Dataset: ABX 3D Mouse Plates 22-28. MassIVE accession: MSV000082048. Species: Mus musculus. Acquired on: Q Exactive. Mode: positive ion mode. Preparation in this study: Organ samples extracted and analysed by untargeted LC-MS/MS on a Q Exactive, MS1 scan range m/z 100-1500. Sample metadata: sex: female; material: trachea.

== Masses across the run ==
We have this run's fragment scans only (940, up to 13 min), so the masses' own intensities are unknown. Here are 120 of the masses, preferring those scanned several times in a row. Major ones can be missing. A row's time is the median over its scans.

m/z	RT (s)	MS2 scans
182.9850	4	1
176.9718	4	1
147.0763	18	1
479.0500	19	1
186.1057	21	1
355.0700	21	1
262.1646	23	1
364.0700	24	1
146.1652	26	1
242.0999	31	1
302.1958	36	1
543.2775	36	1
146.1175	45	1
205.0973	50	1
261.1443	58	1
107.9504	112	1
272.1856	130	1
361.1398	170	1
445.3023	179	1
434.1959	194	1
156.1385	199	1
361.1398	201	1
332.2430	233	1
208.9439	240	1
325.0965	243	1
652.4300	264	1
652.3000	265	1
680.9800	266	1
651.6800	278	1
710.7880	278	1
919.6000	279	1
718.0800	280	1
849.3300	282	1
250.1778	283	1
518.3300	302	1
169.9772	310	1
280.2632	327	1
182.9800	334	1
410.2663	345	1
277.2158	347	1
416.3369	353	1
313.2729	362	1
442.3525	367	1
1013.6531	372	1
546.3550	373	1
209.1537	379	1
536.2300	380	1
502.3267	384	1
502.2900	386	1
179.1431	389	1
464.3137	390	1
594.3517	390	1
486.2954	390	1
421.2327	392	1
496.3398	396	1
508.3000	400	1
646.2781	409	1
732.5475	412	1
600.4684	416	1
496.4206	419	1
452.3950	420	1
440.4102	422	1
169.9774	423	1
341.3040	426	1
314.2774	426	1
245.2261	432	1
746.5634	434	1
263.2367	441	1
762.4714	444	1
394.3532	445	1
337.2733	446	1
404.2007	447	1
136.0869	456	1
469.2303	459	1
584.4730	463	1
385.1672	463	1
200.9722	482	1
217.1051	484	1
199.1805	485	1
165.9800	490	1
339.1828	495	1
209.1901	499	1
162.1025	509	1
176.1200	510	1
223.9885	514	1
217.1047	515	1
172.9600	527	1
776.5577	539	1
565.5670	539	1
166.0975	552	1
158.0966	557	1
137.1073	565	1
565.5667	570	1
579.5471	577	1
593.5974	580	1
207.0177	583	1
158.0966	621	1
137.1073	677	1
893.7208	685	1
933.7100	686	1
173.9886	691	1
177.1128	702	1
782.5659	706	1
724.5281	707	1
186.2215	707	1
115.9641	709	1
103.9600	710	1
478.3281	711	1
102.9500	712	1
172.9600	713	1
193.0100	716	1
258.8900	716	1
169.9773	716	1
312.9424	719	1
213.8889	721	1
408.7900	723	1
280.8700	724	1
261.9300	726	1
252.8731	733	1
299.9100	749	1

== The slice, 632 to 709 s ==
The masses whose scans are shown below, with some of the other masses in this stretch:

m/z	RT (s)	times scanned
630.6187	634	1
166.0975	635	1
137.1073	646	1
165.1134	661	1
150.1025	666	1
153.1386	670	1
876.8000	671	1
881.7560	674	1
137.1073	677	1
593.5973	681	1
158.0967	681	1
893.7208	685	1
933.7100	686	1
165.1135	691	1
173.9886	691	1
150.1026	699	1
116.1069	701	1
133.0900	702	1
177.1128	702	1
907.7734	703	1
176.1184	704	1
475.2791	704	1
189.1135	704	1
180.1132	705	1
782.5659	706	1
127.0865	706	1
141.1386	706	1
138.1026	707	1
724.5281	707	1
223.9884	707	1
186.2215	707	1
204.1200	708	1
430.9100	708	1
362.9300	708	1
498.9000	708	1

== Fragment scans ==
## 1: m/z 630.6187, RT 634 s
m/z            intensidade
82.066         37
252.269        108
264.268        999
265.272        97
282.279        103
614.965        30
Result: Lipid: Cer 18:1;O2/24:1 (C42H81NO3, [M+H-H2O]+). Double-bond positions are not determined.
Assigned peaks:
282.279 C18H36NO+
264.268 C18H34N+
252.269 C17H34N+

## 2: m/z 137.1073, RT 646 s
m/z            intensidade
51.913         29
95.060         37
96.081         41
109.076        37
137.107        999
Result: Ion formula C8H13N2+; adduct and structure open. Confidence 1.00.
Assigned peaks:
137.107 C8H13N2+ precursor
109.076 C6H9N2+ loss of C2H4
96.081 C6H10N+ loss of C2H3N
95.060 C5H7N2+ loss of C3H6

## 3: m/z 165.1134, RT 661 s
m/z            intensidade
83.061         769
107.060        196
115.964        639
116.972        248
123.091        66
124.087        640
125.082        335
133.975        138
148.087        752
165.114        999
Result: Ion formula C8H13N4+; adduct and structure open. Confidence 1.00.
Assigned peaks:
165.114 C8H13N4+ precursor
148.087 C8H10N3+ loss of NH3
125.082 C5H9N4+ loss of C3H4
124.087 C6H10N3+ loss of C2H3N
123.091 C7H11N2+ loss of CH2N2
107.060 C6H7N2+ loss of C2H6N2
83.061 C4H7N2+ loss of C4H6N2

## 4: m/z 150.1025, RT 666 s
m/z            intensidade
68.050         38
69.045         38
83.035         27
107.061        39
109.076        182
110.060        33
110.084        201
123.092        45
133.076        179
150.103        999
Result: Ion formula C8H12N3+; adduct and structure open. Confidence 1.00.
Assigned peaks:
150.103 C8H12N3+ precursor
133.076 C8H9N2+ loss of NH3
123.092 C7H11N2+ loss of HCN
109.076 C6H9N2+ loss of C2H3N
107.061 C6H7N2+ loss of C2H5N
69.045 C3H5N2+ loss of C5H7N
68.050 C4H6N+ loss of C4H6N2

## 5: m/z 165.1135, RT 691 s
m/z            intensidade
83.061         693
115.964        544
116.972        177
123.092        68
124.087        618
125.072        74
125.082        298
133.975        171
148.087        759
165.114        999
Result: Ion formula C8H13N4+; adduct and structure open. Confidence 1.00.
Assigned peaks:
165.114 C8H13N4+ precursor
148.087 C8H10N3+ loss of NH3
125.082 C5H9N4+ loss of C3H4
124.087 C6H10N3+ loss of C2H3N
123.092 C7H11N2+ loss of CH2N2
83.061 C4H7N2+ loss of C4H6N2

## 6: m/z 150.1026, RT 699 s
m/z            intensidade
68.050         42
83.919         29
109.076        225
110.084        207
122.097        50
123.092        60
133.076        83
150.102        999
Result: Ion formula C8H12N3+; adduct and structure open. Confidence 1.00.
Assigned peaks:
150.102 C8H12N3+ precursor
133.076 C8H9N2+ loss of NH3
123.092 C7H11N2+ loss of HCN
109.076 C6H9N2+ loss of C2H3N
68.050 C4H6N+ loss of C4H6N2

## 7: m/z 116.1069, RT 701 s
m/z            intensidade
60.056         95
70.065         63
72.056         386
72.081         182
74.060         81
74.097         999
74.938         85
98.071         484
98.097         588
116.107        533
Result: Ion formula C6H14NO+; adduct and structure open. Confidence 1.00.
Assigned peaks:
116.107 C6H14NO+ precursor
98.097 C6H12N+ loss of H2O
74.097 C4H12N+ loss of C2H2O
72.081 C4H10N+ loss of C2H4O
70.065 C4H8N+ loss of C2H6O

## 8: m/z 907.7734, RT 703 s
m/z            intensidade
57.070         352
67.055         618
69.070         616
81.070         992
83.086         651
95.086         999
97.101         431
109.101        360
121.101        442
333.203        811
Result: Best ion formula, uncertain: C57H104NaO6+.
Assigned peaks:
333.203 C18H30NaO4+
121.101 C9H13+
109.101 C8H13+
97.101 C7H13+
95.086 C7H11+
83.086 C6H11+
81.070 C6H9+
69.070 C5H9+
67.055 C5H7+
57.070 C4H9+

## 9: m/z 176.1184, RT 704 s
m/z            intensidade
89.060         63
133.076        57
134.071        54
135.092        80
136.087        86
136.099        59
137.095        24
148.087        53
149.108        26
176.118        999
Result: Ion formula C10H14N3+; adduct and structure open. Confidence 0.93.
Assigned peaks:
176.118 C10H14N3+ precursor
149.108 C9H13N2+ loss of HCN
148.087 C8H10N3+ loss of C2H4
137.095 C7H11N3+•
136.099 C8H12N2+•
136.087 C7H10N3+ loss of C3H4
135.092 C8H11N2+ loss of C2H3N
134.071 C7H8N3+ loss of C3H6
133.076 C8H9N2+ loss of C2H5N

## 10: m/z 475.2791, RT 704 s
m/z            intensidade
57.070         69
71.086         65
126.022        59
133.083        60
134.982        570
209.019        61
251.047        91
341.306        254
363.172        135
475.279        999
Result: [M+Na]+ of C22H45O7P; a weak lead is CCCCCCCCCCCCCCCCCC(=O)OCC(O)COP(=O)(O)OC or something close to it. Confidence 0.52.
Assigned peaks:
475.279 C22H45NaO7P+ precursor
341.306 C21H41O3+
209.019 C4H11NaO6P+
134.982 CH5NaO4P+
71.086 C5H11+
57.070 C4H9+
Ranked candidates for C22H45O7P [M+Na]+:
CCCCCCCCCCCCCCCCCC(=O)OCC(O)COP(=O)(O)OC (0.34)
CCCCCCCCCCCCCCCCCC(=O)OC(CO)COP(=O)(O)OC (in silico) (0.05)
other (0.61)

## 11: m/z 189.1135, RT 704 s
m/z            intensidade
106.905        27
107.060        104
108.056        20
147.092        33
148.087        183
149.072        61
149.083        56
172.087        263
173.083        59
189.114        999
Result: Ion formula C10H13N4+; adduct and structure open. Possibly formed in the source. Confidence 1.00.
Assigned peaks:
189.114 C10H13N4+ precursor
173.083 C9H9N4+ loss of CH4
172.087 C10H10N3+ loss of NH3
149.083 C7H9N4+ loss of C3H4
148.087 C8H10N3+ loss of C2H3N
147.092 C9H11N2+ loss of CH2N2
108.056 C5H6N3+ loss of C5H7N
107.060 C6H7N2+ loss of C4H6N2

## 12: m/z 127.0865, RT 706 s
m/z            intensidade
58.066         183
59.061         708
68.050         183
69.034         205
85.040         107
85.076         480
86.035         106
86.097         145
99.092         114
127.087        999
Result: Ion formula C6H11N2O+; adduct and structure open. Confidence 1.00.
Assigned peaks:
127.087 C6H11N2O+ precursor
99.092 C5H11N2+ loss of CO
85.076 C4H9N2+ loss of C2H2O
85.040 C3H5N2O+ loss of C3H6
69.034 C4H5O+ loss of C2H6N2
68.050 C4H6N+ loss of C2H5NO
59.061 C2H7N2+ loss of C4H4O
58.066 C3H8N+ loss of C3H3NO

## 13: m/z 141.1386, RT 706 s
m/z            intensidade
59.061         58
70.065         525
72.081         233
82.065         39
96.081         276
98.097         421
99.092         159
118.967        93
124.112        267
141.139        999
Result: Ion formula C8H17N2+; adduct and structure open. Confidence 0.99.
Assigned peaks:
141.139 C8H17N2+ precursor
124.112 C8H14N+ loss of NH3
99.092 C5H11N2+ loss of C3H6
98.097 C6H12N+ loss of C2H5N
96.081 C6H10N+ loss of C2H7N
82.065 C5H8N+ loss of C3H9N
72.081 C4H10N+ loss of C4H7N
70.065 C4H8N+ loss of C4H9N
59.061 C2H7N2+ loss of C6H10

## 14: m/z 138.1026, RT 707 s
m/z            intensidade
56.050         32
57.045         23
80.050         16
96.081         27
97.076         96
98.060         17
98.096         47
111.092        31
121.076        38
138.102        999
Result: Ion formula C7H12N3+; adduct and structure open. Confidence 1.00.
Assigned peaks:
138.102 C7H12N3+ precursor
121.076 C7H9N2+ loss of NH3
111.092 C6H11N2+ loss of HCN
98.096 C6H12N+ loss of CN2
97.076 C5H9N2+ loss of C2H3N
96.081 C6H10N+ loss of CH2N2
80.050 C5H6N+ loss of C2H6N2
57.045 C2H5N2+ loss of C5H7N
56.050 C3H6N+ loss of C4H6N2

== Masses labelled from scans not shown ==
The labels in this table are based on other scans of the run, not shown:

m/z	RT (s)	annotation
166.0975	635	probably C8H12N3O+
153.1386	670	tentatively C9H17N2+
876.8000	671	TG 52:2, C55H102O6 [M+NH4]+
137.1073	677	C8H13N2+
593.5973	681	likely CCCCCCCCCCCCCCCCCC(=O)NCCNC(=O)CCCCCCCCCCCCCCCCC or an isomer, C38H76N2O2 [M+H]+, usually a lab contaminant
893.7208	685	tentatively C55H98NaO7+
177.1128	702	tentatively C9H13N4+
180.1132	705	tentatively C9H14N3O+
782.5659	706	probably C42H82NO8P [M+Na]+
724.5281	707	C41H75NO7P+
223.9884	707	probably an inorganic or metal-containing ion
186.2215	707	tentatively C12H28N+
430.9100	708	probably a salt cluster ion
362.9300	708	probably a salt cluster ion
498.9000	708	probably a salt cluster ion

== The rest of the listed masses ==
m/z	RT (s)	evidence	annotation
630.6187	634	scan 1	Cer 18:1;O2/24:1, C42H81NO3 [M+H-H2O]+
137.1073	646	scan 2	C8H13N2+
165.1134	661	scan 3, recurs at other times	C8H13N4+ (perhaps background, or a peak's tail)
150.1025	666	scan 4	C8H12N3+
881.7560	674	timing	probably [M+Na]+ of the molecule that gives 876.8000 (TG 52:2)
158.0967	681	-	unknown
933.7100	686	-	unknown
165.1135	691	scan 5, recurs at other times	C8H13N4+ (perhaps background, or a peak's tail)
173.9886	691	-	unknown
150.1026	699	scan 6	C8H12N3+
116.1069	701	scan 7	C6H14NO+
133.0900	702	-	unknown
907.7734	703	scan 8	tentatively C57H104NaO6+
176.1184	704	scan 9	C10H14N3+
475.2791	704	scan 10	tentatively CCCCCCCCCCCCCCCCCC(=O)OCC(O)COP(=O)(O)OC or an isomer, C22H45O7P [M+Na]+
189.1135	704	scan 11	C10H13N4+
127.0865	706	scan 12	C6H11N2O+
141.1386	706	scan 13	C8H17N2+
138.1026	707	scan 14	C7H12N3+
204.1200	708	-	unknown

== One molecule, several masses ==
- At 671 s, 2 masses probably come from one molecule, TG 52:2 (C55H102O6): 876.8000 [M+NH4]+ and 881.7560 [M+Na]+.